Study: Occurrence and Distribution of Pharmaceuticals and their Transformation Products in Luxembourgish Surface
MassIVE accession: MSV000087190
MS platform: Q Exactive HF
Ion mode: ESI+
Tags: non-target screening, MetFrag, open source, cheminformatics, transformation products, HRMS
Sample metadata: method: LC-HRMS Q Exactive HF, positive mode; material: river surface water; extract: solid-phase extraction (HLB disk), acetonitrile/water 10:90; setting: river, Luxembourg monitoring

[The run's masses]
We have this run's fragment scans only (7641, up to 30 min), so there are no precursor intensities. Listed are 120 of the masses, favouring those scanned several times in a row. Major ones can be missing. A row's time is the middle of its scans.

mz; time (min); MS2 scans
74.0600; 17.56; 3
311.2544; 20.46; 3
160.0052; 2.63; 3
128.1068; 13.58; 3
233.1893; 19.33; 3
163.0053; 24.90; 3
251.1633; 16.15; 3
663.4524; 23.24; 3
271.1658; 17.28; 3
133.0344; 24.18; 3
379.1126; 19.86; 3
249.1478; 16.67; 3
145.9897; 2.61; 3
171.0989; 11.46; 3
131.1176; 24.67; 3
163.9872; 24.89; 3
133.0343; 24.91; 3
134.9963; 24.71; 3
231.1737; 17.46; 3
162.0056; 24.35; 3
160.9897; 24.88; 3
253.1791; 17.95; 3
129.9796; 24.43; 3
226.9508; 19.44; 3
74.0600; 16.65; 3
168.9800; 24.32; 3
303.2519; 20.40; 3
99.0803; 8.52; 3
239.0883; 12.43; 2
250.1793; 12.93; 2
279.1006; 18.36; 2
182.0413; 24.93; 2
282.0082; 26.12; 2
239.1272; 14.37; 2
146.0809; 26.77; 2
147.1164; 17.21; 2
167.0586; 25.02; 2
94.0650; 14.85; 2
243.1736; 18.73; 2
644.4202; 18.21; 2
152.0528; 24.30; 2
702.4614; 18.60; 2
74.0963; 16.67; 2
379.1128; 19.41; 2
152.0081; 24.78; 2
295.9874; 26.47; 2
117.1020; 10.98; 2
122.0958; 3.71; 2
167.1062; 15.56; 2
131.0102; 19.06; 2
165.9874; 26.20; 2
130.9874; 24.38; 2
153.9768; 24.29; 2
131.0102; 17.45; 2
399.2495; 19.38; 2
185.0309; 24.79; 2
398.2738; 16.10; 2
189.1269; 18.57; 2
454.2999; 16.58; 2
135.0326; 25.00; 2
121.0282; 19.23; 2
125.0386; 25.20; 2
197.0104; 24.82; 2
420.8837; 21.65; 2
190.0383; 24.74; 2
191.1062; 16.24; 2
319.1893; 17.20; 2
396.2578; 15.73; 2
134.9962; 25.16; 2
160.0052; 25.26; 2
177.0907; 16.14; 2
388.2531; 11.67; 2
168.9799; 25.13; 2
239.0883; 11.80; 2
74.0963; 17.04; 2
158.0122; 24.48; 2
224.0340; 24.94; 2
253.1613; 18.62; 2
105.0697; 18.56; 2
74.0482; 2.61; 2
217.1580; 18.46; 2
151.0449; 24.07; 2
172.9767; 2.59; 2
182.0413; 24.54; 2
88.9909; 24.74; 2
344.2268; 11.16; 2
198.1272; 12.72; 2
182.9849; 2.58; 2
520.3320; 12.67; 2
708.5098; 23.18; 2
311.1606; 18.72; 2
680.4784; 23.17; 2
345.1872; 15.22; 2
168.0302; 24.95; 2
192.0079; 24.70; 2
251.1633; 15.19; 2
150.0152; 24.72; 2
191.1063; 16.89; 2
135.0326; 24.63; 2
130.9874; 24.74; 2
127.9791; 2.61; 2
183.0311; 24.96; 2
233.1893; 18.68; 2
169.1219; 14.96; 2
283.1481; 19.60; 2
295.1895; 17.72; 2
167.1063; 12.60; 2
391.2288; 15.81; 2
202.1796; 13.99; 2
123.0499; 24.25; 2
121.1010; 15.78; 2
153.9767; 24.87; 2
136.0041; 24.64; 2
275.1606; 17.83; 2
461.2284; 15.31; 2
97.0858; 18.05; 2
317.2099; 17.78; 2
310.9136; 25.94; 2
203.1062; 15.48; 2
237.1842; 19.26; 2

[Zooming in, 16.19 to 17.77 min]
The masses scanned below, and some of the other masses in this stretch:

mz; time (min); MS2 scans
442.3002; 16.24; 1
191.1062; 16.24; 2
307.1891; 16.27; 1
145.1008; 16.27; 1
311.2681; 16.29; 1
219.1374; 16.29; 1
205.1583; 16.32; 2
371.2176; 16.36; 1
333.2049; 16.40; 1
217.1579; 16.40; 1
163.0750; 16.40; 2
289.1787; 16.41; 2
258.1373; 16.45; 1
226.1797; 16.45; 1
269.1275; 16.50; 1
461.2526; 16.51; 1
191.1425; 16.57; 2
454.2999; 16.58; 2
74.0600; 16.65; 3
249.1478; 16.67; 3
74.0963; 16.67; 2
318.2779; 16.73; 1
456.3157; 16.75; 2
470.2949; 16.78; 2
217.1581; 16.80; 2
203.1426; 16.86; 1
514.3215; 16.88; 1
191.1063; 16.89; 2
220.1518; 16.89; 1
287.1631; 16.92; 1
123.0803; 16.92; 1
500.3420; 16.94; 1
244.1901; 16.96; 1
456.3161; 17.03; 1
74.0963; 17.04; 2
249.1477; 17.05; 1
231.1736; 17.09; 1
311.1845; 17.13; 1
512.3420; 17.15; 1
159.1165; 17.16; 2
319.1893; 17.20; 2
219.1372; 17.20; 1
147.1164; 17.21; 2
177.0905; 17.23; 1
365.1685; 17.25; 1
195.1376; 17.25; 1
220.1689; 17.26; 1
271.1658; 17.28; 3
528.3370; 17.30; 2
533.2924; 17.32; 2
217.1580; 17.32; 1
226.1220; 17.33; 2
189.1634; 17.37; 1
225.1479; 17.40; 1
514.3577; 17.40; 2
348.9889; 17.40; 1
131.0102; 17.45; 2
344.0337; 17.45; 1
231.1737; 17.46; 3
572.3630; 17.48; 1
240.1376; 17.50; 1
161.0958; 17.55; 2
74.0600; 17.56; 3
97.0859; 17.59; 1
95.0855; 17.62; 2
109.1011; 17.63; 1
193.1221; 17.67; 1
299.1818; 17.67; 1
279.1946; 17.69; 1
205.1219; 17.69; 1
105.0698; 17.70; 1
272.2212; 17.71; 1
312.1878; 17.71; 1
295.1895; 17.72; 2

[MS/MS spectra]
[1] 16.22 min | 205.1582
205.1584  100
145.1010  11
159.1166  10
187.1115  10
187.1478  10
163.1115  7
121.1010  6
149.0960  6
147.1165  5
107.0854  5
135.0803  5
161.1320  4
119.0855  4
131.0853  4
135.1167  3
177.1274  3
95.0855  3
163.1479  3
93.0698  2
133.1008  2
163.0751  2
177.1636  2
Composition C14H21O+; not identified further. (p = 1.00).
Peak formulas, by exact mass: 93.0698 C7H9+ (C7H12O lost); 95.0855 C7H11+ (C7H10O lost); 107.0854 C8H11+ (C6H10O lost); 119.0855 C9H11+ (C5H10O lost); 121.1010 C9H13+ (C5H8O lost); 131.0853 C10H11+ (C4H10O lost); 133.1008 C10H13+ (C4H8O lost); 135.0803 C9H11O+ (C5H10 lost); 135.1167 C10H15+ (C4H6O lost); 145.1010 C11H13+ (C3H8O lost); 147.1165 C11H15+ (C3H6O lost); 149.0960 C10H13O+ (C4H8 lost); 159.1166 C12H15+ (C2H6O lost); 161.1320 C12H17+ (C2H4O lost); 163.1115 C11H15O+ (C3H6 lost); 163.1479 C12H19+ (C2H2O lost); 177.1274 C12H17O+ (C2H4 lost); 177.1636 C13H21+ (CO lost); 187.1478 C14H19+ (H2O lost); 205.1584 precursor

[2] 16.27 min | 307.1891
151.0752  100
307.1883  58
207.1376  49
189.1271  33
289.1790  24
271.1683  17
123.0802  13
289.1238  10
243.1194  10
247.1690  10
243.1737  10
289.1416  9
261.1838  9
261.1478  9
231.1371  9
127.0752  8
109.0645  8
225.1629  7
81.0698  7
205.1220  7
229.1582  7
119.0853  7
Composition C18H27O4+; not identified further. (p = 1.00).
Peak formulas, by exact mass: 81.0698 C6H9+; 109.0645 C7H9O+ (C11H18O3 lost); 119.0853 C9H11+ (C9H16O4 lost); 123.0802 C8H11O+ (C10H16O3 lost); 127.0752 C7H11O2+ (C11H16O2 lost); 151.0752 C9H11O2+ (C9H16O2 lost); 189.1271 C13H17O+ (C5H10O3 lost); 205.1220 C13H17O2+ (C5H10O2 lost); 207.1376 C13H19O2+ (C5H8O2 lost); 225.1629 C17H21+; 229.1582 C16H21O+ (C2H6O3 lost); 231.1371 C15H19O2+ (C3H8O2 lost); 243.1737 C17H23O+ (CH2O2 + H2O lost); 247.1690 C16H23O2+ (C2H4O2 lost); 261.1478 C16H21O3+ (C2H6O lost); 261.1838 C17H25O2+ (CH2O2 lost); 271.1683 C18H23O2+ (2 H2O lost); 289.1790 C18H25O3+ (H2O lost); 307.1883 precursor

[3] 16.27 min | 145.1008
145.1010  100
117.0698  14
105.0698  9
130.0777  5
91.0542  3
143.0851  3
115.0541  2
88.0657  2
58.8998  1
Composition C11H13+; not identified further. (p = 1.00).
Peak formulas, by exact mass: 91.0542 C7H7+ (C4H6 lost); 105.0698 C8H9+ (C3H4 lost); 115.0541 C9H7+ (C2H6 lost); 117.0698 C9H9+ (C2H4 lost); 130.0777 C10H10+•; 145.1010 precursor

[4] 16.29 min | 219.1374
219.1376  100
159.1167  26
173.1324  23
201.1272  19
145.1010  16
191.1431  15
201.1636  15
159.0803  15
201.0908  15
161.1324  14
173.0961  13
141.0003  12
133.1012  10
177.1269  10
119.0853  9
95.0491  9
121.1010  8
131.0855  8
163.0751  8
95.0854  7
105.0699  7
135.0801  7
Composition C14H19O2+; not identified further. (p = 1.00).
Peak formulas, by exact mass: 95.0491 C6H7O+ (C8H12O lost); 95.0854 C7H11+ (C7H8O2 lost); 105.0699 C8H9+ (C6H10O2 lost); 119.0853 C9H11+ (C5H8O2 lost); 121.1010 C9H13+ (C5H6O2 lost); 131.0855 C10H11+ (C4H8O2 lost); 133.1012 C10H13+ (C4H6O2 lost); 135.0801 C9H11O+ (C5H8O lost); 145.1010 C11H13+ (C3H6O2 lost); 159.0803 C11H11O+ (C3H8O lost); 159.1167 C12H15+ (C2H4O2 lost); 161.1324 C12H17+ (C2H2O2 lost); 163.0751 C10H11O2+ (C4H8 lost); 173.0961 C12H13O+ (C2H6O lost); 173.1324 C13H17+ (CH2O2 lost); 177.1269 C12H17O+ (C2H2O lost); 191.1431 C13H19O+ (CO lost); 201.1272 C14H17O+ (H2O lost); 219.1376 precursor

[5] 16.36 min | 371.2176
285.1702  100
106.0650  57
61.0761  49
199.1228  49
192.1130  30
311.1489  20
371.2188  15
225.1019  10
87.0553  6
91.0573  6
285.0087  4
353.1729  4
Tentatively CN(C)NC(=O)Nc1ccc(Cc2ccc(NC(=O)NN(C)C)cc2)cc1 (C19H26N6O2, [M+H]+). (p = 0.54).
Peak formulas, by exact mass: 61.0761 C2H9N2+; 87.0553 C3H7N2O+; 106.0650 C7H8N+; 192.1130 C10H14N3O+ (C9H13N3O lost); 199.1228 C13H15N2+ (C6H12N4O2 lost); 225.1019 C14H13N2O+ (C5H14N4O lost); 285.1702 C16H21N4O+ (C3H6N2O lost); 311.1489 C17H19N4O2+ (C2H8N2 lost); 371.2188 precursor
Ranked candidates for C19H26N6O2 [M+H]+: CN(C)NC(=O)Nc1ccc(Cc2ccc(NC(=O)NN(C)C)cc2)cc1 0.54; CN(C)NC(=O)Nc1ccccc1Cc1ccccc1NC(=O)NN(C)C 0.05; none of these 0.41

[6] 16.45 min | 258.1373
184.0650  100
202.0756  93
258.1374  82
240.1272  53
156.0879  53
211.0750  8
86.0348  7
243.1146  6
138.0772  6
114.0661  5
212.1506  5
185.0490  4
C10H19N5OS, seen as [M+H]+. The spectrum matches Terbutrynesulfoxide, CCNc1nc(NC(C)(C)C)nc(S(C)=O)n1 (MSI level 2).
Peak formulas, by exact mass: 114.0661 C4H8N3O+ (C6H12N2S lost); 138.0772 C5H8N5+ (C5H12OS lost); 156.0879 C5H10N5O+ (C5H10S lost); 184.0650 C6H10N5S+ (C4H10O lost); 185.0490 C6H9N4OS+ from *c1nc(NCC)nc(S(C)=O)n1; 202.0756 C6H12N5OS+ from *Nc1nc(NCC)nc(S(C)=O)n1; 212.1506 C9H18N5O+ (CH2S lost); 240.1272 C10H18N5S+ (H2O lost); 258.1374 precursor

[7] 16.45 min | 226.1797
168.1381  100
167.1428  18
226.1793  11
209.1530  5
Likely formula C13H23NO2 ([M+H]+, ion C13H24NO2+). (p = 0.93).
Peak formulas, by exact mass: 167.1428 C11H19O+ (C2H5NO lost); 168.1381 C10H18NO+ (C3H6O lost); 209.1530 C13H21O2+ (NH3 lost); 226.1793 precursor
Ranked candidates for C13H23NO2 [M+H]+: 6-(2-oxopropyl)-6-pentylpiperidin-2-one, CCCCCC1(CC(C)=O)CCCC(=O)N1 0.35; none of these 0.65

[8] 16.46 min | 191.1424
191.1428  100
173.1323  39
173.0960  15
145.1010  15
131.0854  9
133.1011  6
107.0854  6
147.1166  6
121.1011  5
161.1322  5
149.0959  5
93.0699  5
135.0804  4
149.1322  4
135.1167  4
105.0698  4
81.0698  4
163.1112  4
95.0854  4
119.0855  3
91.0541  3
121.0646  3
Composition C13H19O+; not identified further. (p = 1.00).
Peak formulas, by exact mass: 81.0698 C6H9+ (C7H10O lost); 91.0541 C7H7+ (C6H12O lost); 93.0699 C7H9+ (C6H10O lost); 95.0854 C7H11+ (C6H8O lost); 105.0698 C8H9+ (C5H10O lost); 107.0854 C8H11+ (C5H8O lost); 119.0855 C9H11+ (C4H8O lost); 121.0646 C8H9O+ (C5H10 lost); 121.1011 C9H13+ (C4H6O lost); 131.0854 C10H11+ (C3H8O lost); 133.1011 C10H13+ (C3H6O lost); 135.0804 C9H11O+ (C4H8 lost); 135.1167 C10H15+ (C3H4O lost); 145.1010 C11H13+ (C2H6O lost); 147.1166 C11H15+ (C2H4O lost); 149.0959 C10H13O+ (C3H6 lost); 149.1322 C11H17+ (C2H2O lost); 161.1322 C12H17+ (CH2O lost); 163.1112 C11H15O+ (C2H4 lost); 173.1323 C13H17+ (H2O lost); 191.1428 precursor

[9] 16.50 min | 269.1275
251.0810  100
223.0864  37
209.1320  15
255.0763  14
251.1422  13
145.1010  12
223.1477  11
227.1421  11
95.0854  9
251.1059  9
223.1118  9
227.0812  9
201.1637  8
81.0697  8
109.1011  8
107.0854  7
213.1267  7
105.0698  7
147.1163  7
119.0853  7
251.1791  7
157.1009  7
Precursor loses C2H6O to 223.0864. Fragments with one fitting formula: 157.1009 C12H13+, 147.1163 C11H15+, 145.1010 C11H13+, 119.0853 C9H11+, 109.1011 C8H13+, 107.0854 C8H11+, 105.0698 C8H9+, 95.0854 C7H11+, 81.0697 C6H9+.

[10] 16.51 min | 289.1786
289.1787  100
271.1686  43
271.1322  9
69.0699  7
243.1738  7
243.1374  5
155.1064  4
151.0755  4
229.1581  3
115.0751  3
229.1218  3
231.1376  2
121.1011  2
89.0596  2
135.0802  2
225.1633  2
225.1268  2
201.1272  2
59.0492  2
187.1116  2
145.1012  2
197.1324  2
Composition C18H25O3+; not identified further. (p = 0.98).
Peak formulas, by exact mass: 59.0492 C3H7O+; 69.0699 C5H9+; 115.0751 C6H11O2+ (C12H14O lost); 121.1011 C9H13+ (C9H12O3 lost); 135.0802 C9H11O+ (C9H14O2 lost); 145.1012 C11H13+ (C7H12O3 lost); 151.0755 C9H11O2+ (C9H14O lost); 155.1064 C9H15O2+ (C9H10O lost); 187.1116 C13H15O+ (C5H10O2 lost); 197.1324 C15H17+ (C3H8O3 lost); 201.1272 C14H17O+ (C4H8O2 lost); 225.1268 C16H17O+; 225.1633 C17H21+ (CH2O2 + H2O lost); 229.1218 C15H17O2+ (C3H8O lost); 229.1581 C16H21O+ (C2H4O2 lost); 231.1376 C15H19O2+ (C3H6O lost); 243.1374 C16H19O2+ (C2H6O lost); 243.1738 C17H23O+ (CH2O2 lost); 271.1686 C18H23O2+ (H2O lost); 289.1787 precursor

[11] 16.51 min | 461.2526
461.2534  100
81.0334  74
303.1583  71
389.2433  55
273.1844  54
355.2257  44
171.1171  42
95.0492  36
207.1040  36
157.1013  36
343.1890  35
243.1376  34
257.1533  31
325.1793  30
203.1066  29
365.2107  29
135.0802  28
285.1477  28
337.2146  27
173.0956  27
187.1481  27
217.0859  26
Likely formula C26H36O7 ([M+H]+, ion C26H37O7+). (p = 0.86).
Peak formulas, by exact mass: 81.0334 C5H5O+; 95.0492 C6H7O+; 135.0802 C9H11O+; 157.1013 C12H13+; 171.1171 C13H15+; 173.0956 C12H13O+; 187.1481 C14H19+; 203.1066 C13H15O2+; 217.0859 C13H13O3+; 243.1376 C16H19O2+; 257.1533 C17H21O2+; 273.1844 C18H25O2+ (C8H12O5 lost); 285.1477 C18H21O3+ (C8H16O4 lost); 303.1583 C18H23O4+ (C8H14O3 lost); 325.1793 C21H25O3+ (C5H12O4 lost); 337.2146 C23H29O2+ (C3H8O5 lost); 343.1890 C21H27O4+ (C5H10O3 lost); 355.2257 C23H31O3+ (C3H6O4 lost); 365.2107 C24H29O3+; 461.2534 precursor

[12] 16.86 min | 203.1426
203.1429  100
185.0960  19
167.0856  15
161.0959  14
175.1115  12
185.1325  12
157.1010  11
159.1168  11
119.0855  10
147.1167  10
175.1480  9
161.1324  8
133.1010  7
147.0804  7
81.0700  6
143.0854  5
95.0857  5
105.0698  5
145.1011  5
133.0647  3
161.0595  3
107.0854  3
Composition C14H19O+; not identified further. (p = 1.00).
Peak formulas, by exact mass: 81.0700 C6H9+ (C8H10O lost); 95.0857 C7H11+ (C7H8O lost); 105.0698 C8H9+ (C6H10O lost); 107.0854 C8H11+ (C6H8O lost); 119.0855 C9H11+ (C5H8O lost); 133.0647 C9H9O+ (C5H10 lost); 133.1010 C10H13+ (C4H6O lost); 143.0854 C11H11+ (C3H8O lost); 145.1011 C11H13+ (C3H6O lost); 147.0804 C10H11O+ (C4H8 lost); 147.1167 C11H15+ (C3H4O lost); 157.1010 C12H13+ (C2H6O lost); 159.1168 C12H15+ (C2H4O lost); 161.0959 C11H13O+ (C3H6 lost); 161.1324 C12H17+ (C2H2O lost); 175.1115 C12H15O+ (C2H4 lost); 175.1480 C13H19+ (CO lost); 185.1325 C14H17+ (H2O lost); 203.1429 precursor

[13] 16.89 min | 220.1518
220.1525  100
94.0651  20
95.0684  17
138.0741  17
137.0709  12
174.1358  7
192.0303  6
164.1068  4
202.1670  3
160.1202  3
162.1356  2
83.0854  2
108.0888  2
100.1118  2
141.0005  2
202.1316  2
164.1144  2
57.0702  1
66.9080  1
Composition C13H19N2O+; not identified further. What was isolated is the M+1 isotope of that ion.

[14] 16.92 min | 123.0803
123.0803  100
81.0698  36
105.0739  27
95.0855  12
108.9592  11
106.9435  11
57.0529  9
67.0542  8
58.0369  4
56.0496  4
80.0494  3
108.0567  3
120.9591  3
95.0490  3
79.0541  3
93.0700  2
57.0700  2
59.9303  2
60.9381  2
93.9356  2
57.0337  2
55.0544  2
Tentative composition C8H11O+. Possibly formed in the source.

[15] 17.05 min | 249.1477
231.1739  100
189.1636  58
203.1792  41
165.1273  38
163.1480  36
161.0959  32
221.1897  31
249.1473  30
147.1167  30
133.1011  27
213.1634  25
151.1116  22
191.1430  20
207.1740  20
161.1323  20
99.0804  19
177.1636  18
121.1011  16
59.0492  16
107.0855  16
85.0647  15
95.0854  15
Likely formula C15H20O3 ([M+H]+, ion C15H21O3+). (p = 0.89).
Peak formulas, by exact mass: 59.0492 C3H7O+ (C12H14O2 lost); 85.0647 C5H9O+ (C10H12O2 lost); 95.0854 C7H11+ (C8H10O3 lost); 99.0804 C6H11O+ (C9H10O2 lost); 107.0855 C8H11+ (C7H10O3 lost); 121.1011 C9H13+ (C6H8O3 lost); 133.1011 C10H13+ (C5H8O3 lost); 147.1167 C11H15+ (C4H6O3 lost); 151.1116 C10H15O+ (C5H6O2 lost); 161.0959 C11H13O+ (C4H8O2 lost); 161.1323 C12H17+ (C3H4O3 lost); 163.1480 C12H19+ (C3H2O3 lost); 165.1273 C11H17O+ (C4H4O2 lost); 177.1636 C13H21+ (C2O3 lost); 191.1430 C13H19O+ (C2H2O2 lost); 249.1473 precursor

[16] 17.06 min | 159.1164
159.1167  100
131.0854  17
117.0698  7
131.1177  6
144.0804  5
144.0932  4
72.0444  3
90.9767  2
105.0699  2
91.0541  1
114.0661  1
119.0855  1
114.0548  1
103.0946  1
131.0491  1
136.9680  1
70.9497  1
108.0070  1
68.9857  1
Composition C12H15+; not identified further. A better scan would help confirm this. (p = 0.98).
Peak formulas, by exact mass: 91.0541 C7H7+ (C5H8 lost); 105.0699 C8H9+ (C4H6 lost); 117.0698 C9H9+ (C3H6 lost); 119.0855 C9H11+ (C3H4 lost); 131.0854 C10H11+ (C2H4 lost); 144.0932 C11H12+•; 159.1167 precursor

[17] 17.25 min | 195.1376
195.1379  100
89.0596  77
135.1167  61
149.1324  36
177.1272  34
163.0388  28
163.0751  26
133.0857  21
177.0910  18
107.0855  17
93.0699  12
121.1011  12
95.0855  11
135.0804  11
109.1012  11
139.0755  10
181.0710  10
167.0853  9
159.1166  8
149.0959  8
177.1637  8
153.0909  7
Likely formula C12H18O2 ([M+H]+, ion C12H19O2+). (p = 0.89).
Peak formulas, by exact mass: 93.0699 C7H9+ (C5H10O2 lost); 95.0855 C7H11+ (C5H8O2 lost); 107.0855 C8H11+ (C4H8O2 lost); 109.1012 C8H13+ (C4H6O2 lost); 121.1011 C9H13+ (C3H6O2 lost); 135.0804 C9H11O+ (C3H8O lost); 135.1167 C10H15+ (C2H4O2 lost); 139.0755 C8H11O2+ (C4H8 lost); 149.0959 C10H13O+ (C2H6O lost); 149.1324 C11H17+ (CH2O2 lost); 153.0909 C9H13O2+ (C3H6 lost); 159.1166 C12H15+ (2 H2O lost); 177.1272 C12H17O+ (H2O lost); 195.1379 precursor

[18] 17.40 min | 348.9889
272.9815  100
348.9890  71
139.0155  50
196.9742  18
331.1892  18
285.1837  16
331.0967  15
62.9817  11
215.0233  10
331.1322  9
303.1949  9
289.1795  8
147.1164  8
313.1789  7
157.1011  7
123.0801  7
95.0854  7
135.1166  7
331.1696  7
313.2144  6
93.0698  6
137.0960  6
Likely Tris(1-chloro-2-propyl)phosphate, CC(CCl)OP(=O)(OC(C)CCl)OC(C)CCl or a close isomer (C9H18Cl3O4P, [M+Na]+). (p = 0.81).
Peak formulas, by exact mass: 93.0698 C7H9+; 95.0854 C7H11+; 123.0801 C8H11O+; 137.0960 C9H13O+; 348.9890 precursor
Ranked candidates for C9H18Cl3O4P [M+Na]+: Tris(1-chloro-2-propyl)phosphate, CC(CCl)OP(=O)(OC(C)CCl)OC(C)CCl 0.36; Tris(3-chloropropyl) phosphate, O=P(OCCCCl)(OCCCCl)OCCCCl 0.07; Tris(2-chloropropyl) phosphate, CC(Cl)COP(=O)(OCC(C)Cl)OCC(C)Cl 0.05; none of these 0.52

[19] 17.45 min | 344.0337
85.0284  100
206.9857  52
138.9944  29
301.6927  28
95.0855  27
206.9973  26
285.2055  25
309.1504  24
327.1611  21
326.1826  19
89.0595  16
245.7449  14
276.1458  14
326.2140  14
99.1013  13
Appears at about the same time as scan 18, and the two masses fit one molecule, C9H18Cl3O4P, as [M+Na]+ there and [M+NH4]+ here. Going by this scan only: Fragments with one fitting formula: 95.0855 C7H11+, 89.0595 C4H9O2+, 85.0284 C4H5O2+.

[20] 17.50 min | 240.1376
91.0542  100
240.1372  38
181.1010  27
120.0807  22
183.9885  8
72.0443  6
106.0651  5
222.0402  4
Tentatively N,N-dibenzylacetamide, CC(=O)N(Cc1ccccc1)Cc1ccccc1 (C16H17NO, [M+H]+). (p = 0.59).
Peak formulas, by exact mass: 72.0443 C3H6NO+ (C13H12 lost); 91.0542 C7H7+ (C9H11NO lost); 106.0651 C7H8N+ (C9H10O lost); 120.0807 C8H10N+ (C8H8O lost); 181.1010 C14H13+ (C2H5NO lost); 240.1372 precursor
Ranked candidates for C16H17NO [M+H]+: N,N-dibenzylacetamide, CC(=O)N(Cc1ccccc1)Cc1ccccc1 0.59; none of these 0.41

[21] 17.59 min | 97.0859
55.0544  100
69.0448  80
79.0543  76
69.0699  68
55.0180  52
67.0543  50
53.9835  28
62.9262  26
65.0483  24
Unassigned.

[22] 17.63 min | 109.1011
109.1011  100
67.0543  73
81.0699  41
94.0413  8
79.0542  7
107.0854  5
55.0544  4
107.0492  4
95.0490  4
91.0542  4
Composition C8H13+; not identified further. (p = 1.00).
Peak formulas, by exact mass: 55.0544 C4H7+ (C4H6 lost); 67.0543 C5H7+ (C3H6 lost); 79.0542 C6H7+ (C2H6 lost); 81.0699 C6H9+ (C2H4 lost); 109.1011 precursor

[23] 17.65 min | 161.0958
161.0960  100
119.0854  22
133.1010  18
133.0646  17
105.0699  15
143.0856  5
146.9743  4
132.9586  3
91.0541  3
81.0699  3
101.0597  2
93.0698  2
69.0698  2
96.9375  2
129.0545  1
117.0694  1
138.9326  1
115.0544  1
Composition C11H13O+; not identified further. (p = 0.99).
Peak formulas, by exact mass: 69.0698 C5H9+ (C6H4O lost); 81.0699 C6H9+ (C5H4O lost); 91.0541 C7H7+ (C4H6O lost); 93.0698 C7H9+ (C4H4O lost); 105.0699 C8H9+ (C3H4O lost); 115.0544 C9H7+ (C2H6O lost); 117.0694 C9H9+ (C2H4O lost); 119.0854 C9H11+ (C2H2O lost); 133.0646 C9H9O+ (C2H4 lost); 133.1010 C10H13+ (CO lost); 143.0856 C11H11+ (H2O lost); 161.0960 precursor

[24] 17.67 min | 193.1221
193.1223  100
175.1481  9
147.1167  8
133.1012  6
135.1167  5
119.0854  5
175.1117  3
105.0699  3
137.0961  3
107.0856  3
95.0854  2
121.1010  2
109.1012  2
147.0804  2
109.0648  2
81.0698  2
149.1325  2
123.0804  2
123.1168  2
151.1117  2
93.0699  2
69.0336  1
Composition C12H17O2+; not identified further. (p = 1.00).
Peak formulas, by exact mass: 69.0336 C4H5O+ (C8H12O lost); 81.0698 C6H9+ (C6H8O2 lost); 93.0699 C7H9+ (C5H8O2 lost); 95.0854 C7H11+ (C5H6O2 lost); 105.0699 C8H9+ (C4H8O2 lost); 107.0856 C8H11+ (C4H6O2 lost); 109.0648 C7H9O+ (C5H8O lost); 109.1012 C8H13+ (C4H4O2 lost); 119.0854 C9H11+ (C3H6O2 lost); 121.1010 C9H13+ (C3H4O2 lost); 123.0804 C8H11O+ (C4H6O lost); 123.1168 C9H15+ (C3H2O2 lost); 133.1012 C10H13+ (C2H4O2 lost); 135.1167 C10H15+ (C2H2O2 lost); 137.0961 C9H13O+ (C3H4O lost); 147.0804 C10H11O+ (C2H6O lost); 147.1167 C11H15+ (CH2O2 lost); 149.1325 C11H17+ (CO2 lost); 151.1117 C10H15O+ (C2H2O lost); 175.1117 C12H15O+ (H2O lost); 193.1223 precursor

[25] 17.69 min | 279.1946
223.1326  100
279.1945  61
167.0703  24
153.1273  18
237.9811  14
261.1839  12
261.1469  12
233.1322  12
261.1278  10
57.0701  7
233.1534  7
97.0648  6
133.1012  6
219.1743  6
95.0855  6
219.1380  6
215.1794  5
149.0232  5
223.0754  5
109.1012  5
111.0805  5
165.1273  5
Likely formula C17H26O3 ([M+H]+, ion C17H27O3+). (p = 0.75).
Peak formulas, by exact mass: 57.0701 C4H9+; 95.0855 C7H11+ (C10H16O3 lost); 97.0648 C6H9O+ (C11H18O2 lost); 109.1012 C8H13+ (C9H14O3 lost); 111.0805 C7H11O+ (C10H16O2 lost); 133.1012 C10H13+ (C7H14O3 lost); 153.1273 C10H17O+ (C7H10O2 lost); 165.1273 C11H17O+ (C6H10O2 lost); 167.0703 C9H11O3+ (C8H16 lost); 215.1794 C16H23+ (CH2O2 + H2O lost); 219.1380 C14H19O2+ (C3H8O lost); 219.1743 C15H23O+ (C2H4O2 lost); 223.1326 C13H19O3+ (C4H8 lost); 233.1534 C15H21O2+ (C2H6O lost); 261.1839 C17H25O2+ (H2O lost); 279.1945 precursor

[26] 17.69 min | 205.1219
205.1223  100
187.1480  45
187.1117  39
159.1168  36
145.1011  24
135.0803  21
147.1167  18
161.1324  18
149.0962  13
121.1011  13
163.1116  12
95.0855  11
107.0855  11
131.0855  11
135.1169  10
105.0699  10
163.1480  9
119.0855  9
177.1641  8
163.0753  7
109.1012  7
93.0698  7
Composition C13H17O2+; not identified further. (p = 0.99).
Peak formulas, by exact mass: 93.0698 C7H9+ (C6H8O2 lost); 95.0855 C7H11+ (C6H6O2 lost); 105.0699 C8H9+ (C5H8O2 lost); 107.0855 C8H11+ (C5H6O2 lost); 109.1012 C8H13+ (C5H4O2 lost); 119.0855 C9H11+ (C4H6O2 lost); 121.1011 C9H13+ (C4H4O2 lost); 131.0855 C10H11+ (C3H6O2 lost); 135.0803 C9H11O+ (C4H6O lost); 135.1169 C10H15+ (C3H2O2 lost); 145.1011 C11H13+ (C2H4O2 lost); 147.1167 C11H15+ (C2H2O2 lost); 149.0962 C10H13O+ (C3H4O lost); 159.1168 C12H15+ (CH2O2 lost); 161.1324 C12H17+ (CO2 lost); 163.0753 C10H11O2+ (C3H6 lost); 163.1116 C11H15O+ (C2H2O lost); 187.1117 C13H15O+ (H2O lost); 205.1223 precursor

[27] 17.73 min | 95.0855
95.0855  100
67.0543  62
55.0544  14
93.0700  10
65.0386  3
Composition C7H11+; not identified further. (p = 1.00).
Peak formulas, by exact mass: 55.0544 C4H7+ (C3H4 lost); 65.0386 C5H5+ (C2H6 lost); 67.0543 C5H7+ (C2H4 lost); 95.0855 precursor
Ranked candidates for C7H12O [M+H-H2O]+: 2E,4Z-Heptadien-1-ol, CCC=CC=CCO 0.11; none of these 0.89

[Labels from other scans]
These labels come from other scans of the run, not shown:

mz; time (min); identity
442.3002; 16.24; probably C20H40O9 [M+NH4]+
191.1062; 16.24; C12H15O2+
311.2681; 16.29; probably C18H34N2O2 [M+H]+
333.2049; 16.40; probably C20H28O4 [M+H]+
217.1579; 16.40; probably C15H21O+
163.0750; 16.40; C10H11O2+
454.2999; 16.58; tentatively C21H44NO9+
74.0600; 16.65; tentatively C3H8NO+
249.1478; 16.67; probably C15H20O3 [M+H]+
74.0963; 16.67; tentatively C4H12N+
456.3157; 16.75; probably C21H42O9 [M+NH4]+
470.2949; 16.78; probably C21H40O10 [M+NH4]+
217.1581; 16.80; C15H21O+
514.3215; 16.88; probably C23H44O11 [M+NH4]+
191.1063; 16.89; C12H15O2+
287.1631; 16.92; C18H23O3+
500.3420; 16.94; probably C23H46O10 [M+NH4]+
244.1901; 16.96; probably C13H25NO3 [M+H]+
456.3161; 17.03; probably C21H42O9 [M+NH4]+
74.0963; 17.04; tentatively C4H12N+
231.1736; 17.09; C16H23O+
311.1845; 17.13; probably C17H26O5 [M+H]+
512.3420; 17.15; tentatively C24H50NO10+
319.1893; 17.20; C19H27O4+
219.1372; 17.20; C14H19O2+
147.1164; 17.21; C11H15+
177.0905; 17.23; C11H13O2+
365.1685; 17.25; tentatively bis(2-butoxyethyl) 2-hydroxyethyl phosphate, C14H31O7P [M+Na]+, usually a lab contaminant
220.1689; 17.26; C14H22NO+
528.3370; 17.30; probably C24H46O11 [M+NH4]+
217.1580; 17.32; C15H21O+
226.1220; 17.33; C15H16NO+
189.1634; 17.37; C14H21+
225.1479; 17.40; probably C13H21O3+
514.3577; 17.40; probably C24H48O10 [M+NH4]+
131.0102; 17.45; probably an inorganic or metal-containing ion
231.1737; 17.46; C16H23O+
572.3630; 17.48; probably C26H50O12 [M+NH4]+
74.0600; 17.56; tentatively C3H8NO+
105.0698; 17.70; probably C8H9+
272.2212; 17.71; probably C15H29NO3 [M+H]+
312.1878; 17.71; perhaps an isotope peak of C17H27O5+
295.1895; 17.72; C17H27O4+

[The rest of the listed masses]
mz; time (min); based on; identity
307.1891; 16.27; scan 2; C18H27O4+
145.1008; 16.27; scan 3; C11H13+
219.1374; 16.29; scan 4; C14H19O2+
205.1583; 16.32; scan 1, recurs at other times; C14H21O+ (perhaps background, or a peak's tail)
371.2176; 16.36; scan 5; tentatively CN(C)NC(=O)Nc1ccc(Cc2ccc(NC(=O)NN(C)C)cc2)cc1, C19H26N6O2 [M+H]+
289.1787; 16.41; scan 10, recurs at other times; C18H25O3+ (perhaps background, or a peak's tail)
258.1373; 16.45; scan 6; putatively Terbutrynesulfoxide, C10H19N5OS [M+H]+
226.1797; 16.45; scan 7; probably C13H23NO2 [M+H]+
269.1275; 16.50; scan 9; unknown
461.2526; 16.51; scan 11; probably C26H36O7 [M+H]+
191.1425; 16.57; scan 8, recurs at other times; C13H19O+ (perhaps background, or a peak's tail)
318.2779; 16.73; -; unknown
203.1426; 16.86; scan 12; C14H19O+
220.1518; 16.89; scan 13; perhaps an isotope peak of C13H19N2O+
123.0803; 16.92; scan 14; tentatively C8H11O+
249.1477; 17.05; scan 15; probably C15H20O3 [M+H]+
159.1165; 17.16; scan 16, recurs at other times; probably C12H15+ (perhaps background, or a peak's tail)
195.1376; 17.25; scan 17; probably C12H18O2 [M+H]+
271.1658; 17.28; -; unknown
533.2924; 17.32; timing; probably [M+Na]+ of the molecule that gives 528.3370 (C24H46O11)
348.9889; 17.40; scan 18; likely Tris(1-chloro-2-propyl)phosphate or an isomer, C9H18Cl3O4P [M+Na]+, usually a lab contaminant
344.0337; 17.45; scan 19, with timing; probably [M+NH4]+ of the molecule that gives 348.9889 (likely Tris(1-chloro-2-propyl)phosphate or an isomer), usually a lab contaminant
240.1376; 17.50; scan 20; tentatively N,N-dibenzylacetamide, C16H17NO [M+H]+
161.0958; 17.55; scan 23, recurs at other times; C11H13O+ (perhaps background, or a peak's tail)
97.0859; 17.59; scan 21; unknown
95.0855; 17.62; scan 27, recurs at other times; C7H11+ (perhaps background, or a peak's tail)
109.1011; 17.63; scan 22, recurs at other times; C8H13+ (perhaps background, or a peak's tail)
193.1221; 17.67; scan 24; C12H17O2+
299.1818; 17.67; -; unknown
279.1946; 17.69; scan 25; probably C17H26O3 [M+H]+
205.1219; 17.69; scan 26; C13H17O2+

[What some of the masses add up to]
- At 17.30 min, 2 masses probably come from one molecule, C24H46O11: 528.3370 [M+NH4]+ and 533.2924 [M+Na]+.
- At 17.40 min, 2 masses probably come from one molecule, likely Tris(1-chloro-2-propyl)phosphate or an isomer (C9H18Cl3O4P), usually a lab contaminant: 348.9889 [M+Na]+ and 344.0337 [M+NH4]+.